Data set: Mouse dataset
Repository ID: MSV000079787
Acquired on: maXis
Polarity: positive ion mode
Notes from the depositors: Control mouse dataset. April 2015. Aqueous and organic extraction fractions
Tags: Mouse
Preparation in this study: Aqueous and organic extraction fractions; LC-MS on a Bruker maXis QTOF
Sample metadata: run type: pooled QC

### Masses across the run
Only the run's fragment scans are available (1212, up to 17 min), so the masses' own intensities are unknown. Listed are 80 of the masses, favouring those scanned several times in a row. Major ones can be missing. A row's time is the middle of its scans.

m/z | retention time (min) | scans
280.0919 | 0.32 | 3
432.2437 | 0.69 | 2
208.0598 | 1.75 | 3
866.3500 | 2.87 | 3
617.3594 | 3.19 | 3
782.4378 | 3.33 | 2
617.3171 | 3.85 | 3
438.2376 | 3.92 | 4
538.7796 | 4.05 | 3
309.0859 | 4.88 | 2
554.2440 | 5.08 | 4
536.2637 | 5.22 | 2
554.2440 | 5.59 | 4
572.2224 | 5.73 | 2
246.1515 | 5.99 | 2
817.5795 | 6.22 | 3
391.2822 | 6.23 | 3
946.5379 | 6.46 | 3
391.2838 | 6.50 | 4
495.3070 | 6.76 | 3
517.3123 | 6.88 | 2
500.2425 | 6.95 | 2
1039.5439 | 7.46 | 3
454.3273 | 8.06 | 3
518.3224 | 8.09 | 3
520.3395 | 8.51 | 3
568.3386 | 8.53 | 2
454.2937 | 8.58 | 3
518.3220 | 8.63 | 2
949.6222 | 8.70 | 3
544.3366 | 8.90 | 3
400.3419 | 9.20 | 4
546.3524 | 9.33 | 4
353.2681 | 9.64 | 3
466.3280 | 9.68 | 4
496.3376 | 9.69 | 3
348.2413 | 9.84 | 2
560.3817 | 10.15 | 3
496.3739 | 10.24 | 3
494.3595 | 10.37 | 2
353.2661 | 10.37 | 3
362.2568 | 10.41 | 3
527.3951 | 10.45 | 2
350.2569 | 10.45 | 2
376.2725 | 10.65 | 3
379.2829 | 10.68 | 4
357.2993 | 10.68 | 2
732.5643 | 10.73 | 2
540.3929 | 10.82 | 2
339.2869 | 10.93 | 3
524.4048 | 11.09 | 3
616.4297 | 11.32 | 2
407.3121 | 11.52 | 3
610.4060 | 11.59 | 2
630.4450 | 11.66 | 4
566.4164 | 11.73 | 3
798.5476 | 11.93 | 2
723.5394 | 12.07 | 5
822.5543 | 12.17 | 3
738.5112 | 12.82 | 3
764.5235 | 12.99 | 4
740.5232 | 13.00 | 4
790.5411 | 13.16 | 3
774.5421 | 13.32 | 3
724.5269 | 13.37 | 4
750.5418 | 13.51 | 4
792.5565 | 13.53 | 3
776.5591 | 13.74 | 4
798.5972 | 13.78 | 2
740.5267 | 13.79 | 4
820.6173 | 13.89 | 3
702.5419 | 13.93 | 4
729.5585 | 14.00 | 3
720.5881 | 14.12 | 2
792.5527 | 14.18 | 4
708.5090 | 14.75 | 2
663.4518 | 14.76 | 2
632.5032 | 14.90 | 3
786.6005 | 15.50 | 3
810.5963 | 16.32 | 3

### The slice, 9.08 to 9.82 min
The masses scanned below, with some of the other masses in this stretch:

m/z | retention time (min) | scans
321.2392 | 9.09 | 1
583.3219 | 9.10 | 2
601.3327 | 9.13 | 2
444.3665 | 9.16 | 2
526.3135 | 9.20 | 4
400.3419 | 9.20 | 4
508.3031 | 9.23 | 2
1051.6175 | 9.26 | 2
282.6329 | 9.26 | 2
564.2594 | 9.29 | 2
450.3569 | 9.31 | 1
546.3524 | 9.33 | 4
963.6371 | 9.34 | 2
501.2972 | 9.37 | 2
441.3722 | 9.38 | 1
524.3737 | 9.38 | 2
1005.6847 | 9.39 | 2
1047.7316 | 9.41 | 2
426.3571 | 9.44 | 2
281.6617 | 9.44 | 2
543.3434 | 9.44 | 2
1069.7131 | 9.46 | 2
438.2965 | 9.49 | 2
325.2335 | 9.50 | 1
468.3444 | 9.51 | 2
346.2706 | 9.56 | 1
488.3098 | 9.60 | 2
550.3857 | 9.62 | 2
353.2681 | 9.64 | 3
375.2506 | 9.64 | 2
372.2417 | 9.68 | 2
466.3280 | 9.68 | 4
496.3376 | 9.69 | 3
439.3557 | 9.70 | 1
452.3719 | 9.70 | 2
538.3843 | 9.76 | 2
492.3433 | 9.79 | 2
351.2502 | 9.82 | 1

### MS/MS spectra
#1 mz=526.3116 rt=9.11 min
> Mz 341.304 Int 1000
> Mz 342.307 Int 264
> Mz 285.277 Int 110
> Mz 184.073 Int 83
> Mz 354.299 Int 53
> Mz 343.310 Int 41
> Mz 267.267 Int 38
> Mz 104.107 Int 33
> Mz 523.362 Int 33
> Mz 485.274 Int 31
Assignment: Composition C24H49NO9P+; not identified further. Likely class: Glycerophospholipids.
Peak assignments: 285.277: C18H37O2+; 341.304: C21H41O3+; 354.299: C21H40NO3+

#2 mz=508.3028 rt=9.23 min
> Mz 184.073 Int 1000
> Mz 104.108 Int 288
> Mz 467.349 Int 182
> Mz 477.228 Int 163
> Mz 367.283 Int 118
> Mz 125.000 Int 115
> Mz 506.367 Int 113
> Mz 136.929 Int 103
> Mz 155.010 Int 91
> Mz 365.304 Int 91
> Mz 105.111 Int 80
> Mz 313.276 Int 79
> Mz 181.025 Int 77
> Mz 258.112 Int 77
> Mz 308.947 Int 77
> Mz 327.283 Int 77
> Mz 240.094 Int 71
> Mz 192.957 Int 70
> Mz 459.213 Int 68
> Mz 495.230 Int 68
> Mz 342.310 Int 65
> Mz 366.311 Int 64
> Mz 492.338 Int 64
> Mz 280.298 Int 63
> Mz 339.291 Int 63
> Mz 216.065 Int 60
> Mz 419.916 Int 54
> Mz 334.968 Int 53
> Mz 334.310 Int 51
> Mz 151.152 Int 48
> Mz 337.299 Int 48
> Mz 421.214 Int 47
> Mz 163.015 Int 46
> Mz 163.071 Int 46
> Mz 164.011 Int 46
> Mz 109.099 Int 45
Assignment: Composition C24H47NO8P+; not identified further. Likely class: Glycerophospholipids.
Peak assignments: 104.108: C5H14NO+; 125.000: C2H6O4P+; 155.010: C3H8O5P+; 163.015: C5H8O4P+; 164.011: C4H7NO4P+; 181.025: C5H10O5P+; 216.065: C12H10NO3+; 258.112: C15H16NO3+; 280.298: C19H38N+; 334.310: C22H40NO+; 365.304: C23H41O3+; 367.283: C22H39O4+

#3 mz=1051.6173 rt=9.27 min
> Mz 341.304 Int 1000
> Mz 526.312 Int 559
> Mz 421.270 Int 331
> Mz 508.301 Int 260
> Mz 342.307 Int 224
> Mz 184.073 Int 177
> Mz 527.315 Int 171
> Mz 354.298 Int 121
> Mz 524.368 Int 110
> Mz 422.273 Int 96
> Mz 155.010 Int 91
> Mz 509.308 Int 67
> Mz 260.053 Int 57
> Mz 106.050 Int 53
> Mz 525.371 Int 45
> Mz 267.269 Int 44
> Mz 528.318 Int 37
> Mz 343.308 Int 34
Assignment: Composition C48H97N2O18P2+; not identified further. Likely class: Glycerophospholipids.
Peak assignments: 106.050: C3H8NO3+; 155.010: C3H8O5P+; 267.269: C18H35O+; 354.298: C21H40NO3+

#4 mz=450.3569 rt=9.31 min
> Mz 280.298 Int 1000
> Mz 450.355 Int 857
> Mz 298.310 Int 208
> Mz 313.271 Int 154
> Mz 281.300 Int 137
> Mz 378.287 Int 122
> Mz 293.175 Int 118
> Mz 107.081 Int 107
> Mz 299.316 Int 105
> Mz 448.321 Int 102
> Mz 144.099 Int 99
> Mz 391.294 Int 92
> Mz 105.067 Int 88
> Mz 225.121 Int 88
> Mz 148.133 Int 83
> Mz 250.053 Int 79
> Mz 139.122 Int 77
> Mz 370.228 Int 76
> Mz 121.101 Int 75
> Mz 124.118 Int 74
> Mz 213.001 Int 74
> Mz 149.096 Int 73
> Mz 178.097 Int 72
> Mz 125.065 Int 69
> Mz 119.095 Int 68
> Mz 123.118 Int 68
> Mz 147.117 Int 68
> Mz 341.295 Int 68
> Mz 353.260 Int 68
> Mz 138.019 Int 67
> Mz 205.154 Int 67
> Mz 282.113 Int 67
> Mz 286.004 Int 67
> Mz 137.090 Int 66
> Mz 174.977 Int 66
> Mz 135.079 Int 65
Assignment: Ion formula probably C27H48NO4+.
Peak assignments: 121.101: C9H13+; 123.118: C9H15+; 135.079: C9H11O+; 138.019: C6H4NO3+; 147.117: C11H15+; 148.133: C7H18NO2+; 149.096: C10H13O+; 280.298: C19H38N+; 293.175: C17H25O4+; 298.310: C19H40NO+; 313.271: C19H37O3+; 450.355: C27H48NO4+ (precursor)

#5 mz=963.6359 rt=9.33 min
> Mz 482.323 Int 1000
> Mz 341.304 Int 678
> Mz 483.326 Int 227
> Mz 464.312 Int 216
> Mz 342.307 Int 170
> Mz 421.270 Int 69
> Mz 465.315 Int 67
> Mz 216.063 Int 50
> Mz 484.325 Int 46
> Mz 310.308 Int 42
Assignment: Composition C46H97N2O14P2+; not identified further. Likely class: Glycerophospholipids.
Peak assignments: 216.063: C5H15NO6P+; 310.308: C20H40NO+; 341.304: C21H41O3+

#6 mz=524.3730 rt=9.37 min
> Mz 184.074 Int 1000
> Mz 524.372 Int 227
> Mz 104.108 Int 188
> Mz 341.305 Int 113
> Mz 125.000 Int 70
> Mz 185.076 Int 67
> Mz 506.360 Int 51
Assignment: Composition C26H55NO7P+; not identified further. Likely class: Glycerophospholipids.
Peak assignments: 104.108: C5H14NO+; 125.000: C2H6O4P+; 341.305: C21H41O3+; 506.360: C26H53NO6P+ (loss of H2O); 524.372: C26H55NO7P+ (precursor)

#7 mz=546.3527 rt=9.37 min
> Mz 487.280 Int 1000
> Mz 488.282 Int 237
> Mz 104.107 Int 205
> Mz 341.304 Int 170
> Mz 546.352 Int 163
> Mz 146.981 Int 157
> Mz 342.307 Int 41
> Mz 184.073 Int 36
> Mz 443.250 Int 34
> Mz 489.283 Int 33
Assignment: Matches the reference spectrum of LPC 18:0: C26H54NO7P, ion [M+Na]+.
Peak assignments: 104.107: C5H14NO+; 146.981: C2H5NaO4P+; 341.304: C21H41O3+; 443.250: C21H41NaO6P+; 487.280: C23H45NaO7P+ (loss of C3H9N)

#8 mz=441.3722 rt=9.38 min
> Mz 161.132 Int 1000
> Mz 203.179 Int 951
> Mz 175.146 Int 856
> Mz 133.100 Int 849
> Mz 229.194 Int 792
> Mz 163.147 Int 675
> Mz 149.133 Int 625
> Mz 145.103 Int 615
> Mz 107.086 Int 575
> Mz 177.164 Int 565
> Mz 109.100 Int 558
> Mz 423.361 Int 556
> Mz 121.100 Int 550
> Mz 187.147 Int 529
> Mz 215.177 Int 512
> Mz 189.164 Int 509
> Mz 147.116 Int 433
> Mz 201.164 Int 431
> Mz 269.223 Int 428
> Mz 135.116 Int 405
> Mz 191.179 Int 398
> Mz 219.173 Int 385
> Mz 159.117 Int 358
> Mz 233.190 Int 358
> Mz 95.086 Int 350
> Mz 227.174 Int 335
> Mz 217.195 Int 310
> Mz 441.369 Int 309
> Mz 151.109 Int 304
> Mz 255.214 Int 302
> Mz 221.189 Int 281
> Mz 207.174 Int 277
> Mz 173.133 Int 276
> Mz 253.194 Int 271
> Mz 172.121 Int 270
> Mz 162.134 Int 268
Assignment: Level 2: Soyaspongenol C | C30H48O2 | [M+H]+ | CC1(C)C=CC2(C)CCC3(C)C(=CCC4C5(C)CCC(O)C(C)(CO)C5CCC43C)C2C1. (Lipids and lipid-like molecules / Prenol lipids).
Peak assignments: 95.086: C7H11+; 107.086: C8H11+; 109.100: C8H13+; 121.100: C9H13+; 133.100: C10H13+; 135.116: C10H15+; 147.116: C11H15+; 149.133: C11H17+; 159.117: C12H15+; 161.132: C12H17+; 163.147: C12H19+; 173.133: C13H17+; 175.146: C13H19+; 177.164: C13H21+; 187.147: C14H19+; 189.164: C14H21+; 191.179: C14H23+; 201.164: C15H21+; 203.179: C15H23+; 215.177: C16H23+; 217.195: C16H25+; 219.173: C15H23O+; 221.189: C15H25O+; 229.194: C17H25+; 233.190: C16H25O+; 423.361: C30H47O+ (loss of H2O); 441.369: C30H49O2+ (precursor)

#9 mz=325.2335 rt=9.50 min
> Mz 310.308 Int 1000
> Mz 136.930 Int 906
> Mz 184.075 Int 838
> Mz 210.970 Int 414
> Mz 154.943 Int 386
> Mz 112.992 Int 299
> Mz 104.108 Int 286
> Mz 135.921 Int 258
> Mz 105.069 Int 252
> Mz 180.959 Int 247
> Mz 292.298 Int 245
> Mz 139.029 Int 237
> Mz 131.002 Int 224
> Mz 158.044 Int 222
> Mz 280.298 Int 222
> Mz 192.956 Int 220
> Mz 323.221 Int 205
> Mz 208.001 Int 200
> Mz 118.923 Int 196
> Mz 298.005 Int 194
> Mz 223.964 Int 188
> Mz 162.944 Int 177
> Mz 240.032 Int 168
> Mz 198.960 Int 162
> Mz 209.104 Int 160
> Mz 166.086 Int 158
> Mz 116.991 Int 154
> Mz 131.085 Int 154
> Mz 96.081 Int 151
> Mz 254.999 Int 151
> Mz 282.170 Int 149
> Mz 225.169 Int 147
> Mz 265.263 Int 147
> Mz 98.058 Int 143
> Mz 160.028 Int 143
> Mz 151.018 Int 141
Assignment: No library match. No confident formula. By mass alone: 104.108 C5H14NO+, 96.081 C6H10N+. Commonly read as 104.108 (choline), though other structures fit.

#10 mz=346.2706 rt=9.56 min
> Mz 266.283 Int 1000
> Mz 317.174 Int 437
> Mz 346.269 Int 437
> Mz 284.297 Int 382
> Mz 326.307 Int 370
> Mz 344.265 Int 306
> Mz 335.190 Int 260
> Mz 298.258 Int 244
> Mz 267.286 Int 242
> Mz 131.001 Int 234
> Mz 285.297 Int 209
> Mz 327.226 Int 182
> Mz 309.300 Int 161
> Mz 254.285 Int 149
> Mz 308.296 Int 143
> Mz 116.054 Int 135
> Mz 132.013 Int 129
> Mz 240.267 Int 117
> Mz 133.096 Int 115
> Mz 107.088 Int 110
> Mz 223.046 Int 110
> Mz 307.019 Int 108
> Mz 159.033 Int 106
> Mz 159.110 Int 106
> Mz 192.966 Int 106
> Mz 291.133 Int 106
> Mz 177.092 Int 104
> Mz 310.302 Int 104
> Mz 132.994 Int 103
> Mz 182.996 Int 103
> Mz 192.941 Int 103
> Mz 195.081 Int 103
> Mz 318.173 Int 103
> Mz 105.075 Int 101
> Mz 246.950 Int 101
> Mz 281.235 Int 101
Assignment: Tentatively the lipid NAE 18:2 (C20H37NO2, [M+Na]+). Much of the strong signal is not assigned to this ion.

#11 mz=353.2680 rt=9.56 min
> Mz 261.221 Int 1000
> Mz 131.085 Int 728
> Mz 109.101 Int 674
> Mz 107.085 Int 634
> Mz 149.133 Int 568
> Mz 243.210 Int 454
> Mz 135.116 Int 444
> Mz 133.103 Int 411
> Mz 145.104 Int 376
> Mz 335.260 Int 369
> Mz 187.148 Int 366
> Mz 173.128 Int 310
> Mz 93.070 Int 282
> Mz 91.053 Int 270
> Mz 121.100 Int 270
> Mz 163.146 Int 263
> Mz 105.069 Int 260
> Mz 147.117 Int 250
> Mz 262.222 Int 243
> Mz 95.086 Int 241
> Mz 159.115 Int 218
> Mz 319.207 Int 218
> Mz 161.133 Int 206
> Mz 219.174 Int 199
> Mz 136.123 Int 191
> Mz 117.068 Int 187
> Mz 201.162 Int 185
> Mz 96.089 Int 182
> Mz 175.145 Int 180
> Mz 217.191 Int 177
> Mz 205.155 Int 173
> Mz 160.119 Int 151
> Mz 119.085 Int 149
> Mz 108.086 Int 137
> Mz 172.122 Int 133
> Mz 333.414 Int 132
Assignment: Tentatively the lipid MG 18:3 (C21H36O4, [M+H]+).
Peak assignments: 93.070: C7H9+; 95.086: C7H11+; 105.069: C8H9+; 107.085: C8H11+; 109.101: C8H13+; 117.068: C9H9+; 119.085: C9H11+; 121.100: C9H13+; 131.085: C10H11+; 135.116: C10H15+; 147.117: C11H15+; 149.133: C11H17+; 163.146: C12H19+; 187.148: C14H19+; 219.174: C15H23O+; 243.210: C18H27+; 261.221: C18H29O+ (loss of C3H8O3)

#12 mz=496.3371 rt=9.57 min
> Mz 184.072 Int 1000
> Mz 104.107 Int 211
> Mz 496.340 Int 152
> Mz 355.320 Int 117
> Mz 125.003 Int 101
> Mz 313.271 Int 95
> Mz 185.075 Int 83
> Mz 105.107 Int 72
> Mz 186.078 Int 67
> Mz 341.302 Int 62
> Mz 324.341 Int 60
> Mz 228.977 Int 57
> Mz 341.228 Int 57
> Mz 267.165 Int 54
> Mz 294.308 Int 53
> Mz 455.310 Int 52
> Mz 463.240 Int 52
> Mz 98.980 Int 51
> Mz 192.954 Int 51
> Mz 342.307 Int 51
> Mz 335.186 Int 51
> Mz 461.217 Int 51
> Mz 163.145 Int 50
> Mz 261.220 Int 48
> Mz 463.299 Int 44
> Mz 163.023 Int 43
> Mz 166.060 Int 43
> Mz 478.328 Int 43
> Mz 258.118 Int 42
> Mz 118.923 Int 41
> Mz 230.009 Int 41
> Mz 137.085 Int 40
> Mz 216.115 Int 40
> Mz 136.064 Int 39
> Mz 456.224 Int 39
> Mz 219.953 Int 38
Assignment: Composition C24H51NO7P+; not identified further. Likely class: Glycerophospholipids.
Peak assignments: 104.107: C5H14NO+; 261.220: C18H29O+; 313.271: C19H37O3+; 341.302: C21H41O3+; 355.320: C22H43O3+; 455.310: C22H48O7P+ (loss of C2H3N); 478.328: C24H49NO6P+ (loss of H2O); 496.340: C24H51NO7P+ (precursor)

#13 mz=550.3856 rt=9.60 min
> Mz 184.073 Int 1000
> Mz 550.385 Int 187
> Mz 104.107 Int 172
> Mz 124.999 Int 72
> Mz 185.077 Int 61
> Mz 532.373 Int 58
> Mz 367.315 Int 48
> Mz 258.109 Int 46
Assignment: [M+H]+ of LPC 20:1, C28H56NO7P (rule-based lipid annotation).
Peak assignments: 104.107: C5H14NO+; 124.999: C2H6O4P+; 258.109: C8H21NO6P+; 532.373: C28H55NO6P+ (loss of H2O)

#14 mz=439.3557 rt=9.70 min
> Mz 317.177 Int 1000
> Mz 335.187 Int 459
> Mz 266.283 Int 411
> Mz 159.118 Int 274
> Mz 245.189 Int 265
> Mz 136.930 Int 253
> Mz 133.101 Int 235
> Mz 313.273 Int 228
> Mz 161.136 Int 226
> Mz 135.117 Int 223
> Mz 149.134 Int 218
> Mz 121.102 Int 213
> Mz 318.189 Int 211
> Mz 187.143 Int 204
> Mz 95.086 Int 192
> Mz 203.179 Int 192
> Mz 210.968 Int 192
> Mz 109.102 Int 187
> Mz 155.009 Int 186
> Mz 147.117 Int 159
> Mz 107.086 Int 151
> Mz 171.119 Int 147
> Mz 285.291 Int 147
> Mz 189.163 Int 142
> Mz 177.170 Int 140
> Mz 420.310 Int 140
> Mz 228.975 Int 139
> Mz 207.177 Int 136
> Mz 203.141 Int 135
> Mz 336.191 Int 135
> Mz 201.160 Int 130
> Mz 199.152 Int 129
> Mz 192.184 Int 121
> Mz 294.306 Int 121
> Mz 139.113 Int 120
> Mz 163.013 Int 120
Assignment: Ion formula probably C30H47O2+. Much of the strong signal is not assigned to this ion.

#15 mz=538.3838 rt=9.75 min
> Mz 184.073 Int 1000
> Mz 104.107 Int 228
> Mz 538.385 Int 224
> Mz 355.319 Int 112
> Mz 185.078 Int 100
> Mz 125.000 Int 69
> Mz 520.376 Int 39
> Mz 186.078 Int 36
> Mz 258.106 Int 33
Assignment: Level 3: LPC 19:0 | C27H56NO7P | [M+H]+. Branching and the place of the chain on the backbone are not determined.
Peak assignments: 104.107: C5H14NO+; 125.000: C2H6O4P+; 355.319: C22H43O3+; 538.385: C27H57NO7P+ (precursor)

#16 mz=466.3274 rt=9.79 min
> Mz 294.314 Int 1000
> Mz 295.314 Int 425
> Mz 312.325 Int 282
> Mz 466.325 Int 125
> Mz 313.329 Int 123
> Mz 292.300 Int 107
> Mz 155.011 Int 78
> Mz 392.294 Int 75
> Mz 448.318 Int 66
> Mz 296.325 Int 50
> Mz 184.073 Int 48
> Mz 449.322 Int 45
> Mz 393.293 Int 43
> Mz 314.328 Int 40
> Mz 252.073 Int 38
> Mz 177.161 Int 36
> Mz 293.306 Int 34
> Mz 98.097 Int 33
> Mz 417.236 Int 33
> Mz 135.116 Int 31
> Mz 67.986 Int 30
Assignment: Ion C23H49NO6P+, likely [M+H]+ of C23H48NO6P; structure open. Likely class: Glycerophospholipids.
Peak assignments: 155.011: C3H8O5P+; 292.300: C20H38N+; 294.314: C20H40N+; 312.325: C20H42NO+; 448.318: C23H47NO5P+ (loss of H2O); 466.325: C23H49NO6P+ (precursor)
Ranked candidates for C23H48NO6P [M+H]+: CCCCCCCCC=CCCCCCCCCNCCOP(=O)(O)OCC(O)CO (in silico) (9%); other (91%)

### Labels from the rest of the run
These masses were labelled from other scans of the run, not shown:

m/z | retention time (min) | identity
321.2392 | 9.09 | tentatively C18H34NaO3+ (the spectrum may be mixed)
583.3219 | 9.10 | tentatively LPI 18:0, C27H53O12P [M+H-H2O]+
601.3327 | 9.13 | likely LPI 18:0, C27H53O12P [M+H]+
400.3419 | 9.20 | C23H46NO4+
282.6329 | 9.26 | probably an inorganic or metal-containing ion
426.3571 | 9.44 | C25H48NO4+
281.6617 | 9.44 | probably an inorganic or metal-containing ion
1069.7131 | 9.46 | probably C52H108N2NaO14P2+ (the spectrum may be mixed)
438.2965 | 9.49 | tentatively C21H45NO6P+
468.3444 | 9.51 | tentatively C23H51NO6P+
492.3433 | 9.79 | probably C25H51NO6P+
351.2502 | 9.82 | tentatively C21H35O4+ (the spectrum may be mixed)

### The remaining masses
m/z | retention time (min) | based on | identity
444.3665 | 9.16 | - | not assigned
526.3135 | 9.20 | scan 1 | C24H49NO9P+
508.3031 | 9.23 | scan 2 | C24H47NO8P+
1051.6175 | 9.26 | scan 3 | C48H97N2O18P2+
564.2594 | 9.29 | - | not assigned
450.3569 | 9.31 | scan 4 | tentatively C27H48NO4+
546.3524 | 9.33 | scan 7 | putatively LPC 18:0, C26H54NO7P [M+Na]+
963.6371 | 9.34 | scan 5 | C46H97N2O14P2+
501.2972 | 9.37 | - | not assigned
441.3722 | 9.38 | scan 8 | putatively Soyaspongenol C, C30H48O2 [M+H]+
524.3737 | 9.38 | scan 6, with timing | probably [M+H]+ of the molecule that gives 546.3524 (putatively LPC 18:0)
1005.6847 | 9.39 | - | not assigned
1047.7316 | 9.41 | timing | probably [2M+H]+ of the molecule that gives 546.3524 (putatively LPC 18:0)
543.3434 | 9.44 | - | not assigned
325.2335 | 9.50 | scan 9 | not assigned
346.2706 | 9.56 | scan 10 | tentatively NAE 18:2, C20H37NO2 [M+Na]+ (the spectrum may be mixed)
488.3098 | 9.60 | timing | probably [M+Na]+ of the molecule that gives 466.3280 (C23H48NO6P)
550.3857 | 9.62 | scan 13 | LPC 20:1, C28H56NO7P [M+H]+
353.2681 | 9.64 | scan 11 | tentatively MG 18:3, C21H36O4 [M+H]+
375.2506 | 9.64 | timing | probably [M+Na]+ of the molecule that gives 353.2681 (tentatively MG 18:3)
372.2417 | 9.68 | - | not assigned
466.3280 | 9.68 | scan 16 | probably C23H48NO6P [M+H]+
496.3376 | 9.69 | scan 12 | C24H51NO7P+
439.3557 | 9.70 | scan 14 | tentatively C30H47O2+ (the spectrum may be mixed)
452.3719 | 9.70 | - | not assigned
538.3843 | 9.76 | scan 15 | LPC 19:0, C27H56NO7P [M+H]+

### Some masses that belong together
- At 9.33 min, 3 masses probably come from one molecule, putatively LPC 18:0 (C26H54NO7P): 546.3524 [M+Na]+, 524.3737 [M+H]+ and 1047.7316 [2M+H]+.
- At 9.64 min, 2 masses probably come from one molecule, tentatively MG 18:3 (C21H36O4): 353.2681 [M+H]+ and 375.2506 [M+Na]+.
- At 9.68 min, 2 masses probably come from one molecule, C23H48NO6P: 466.3280 [M+H]+ and 488.3098 [M+Na]+.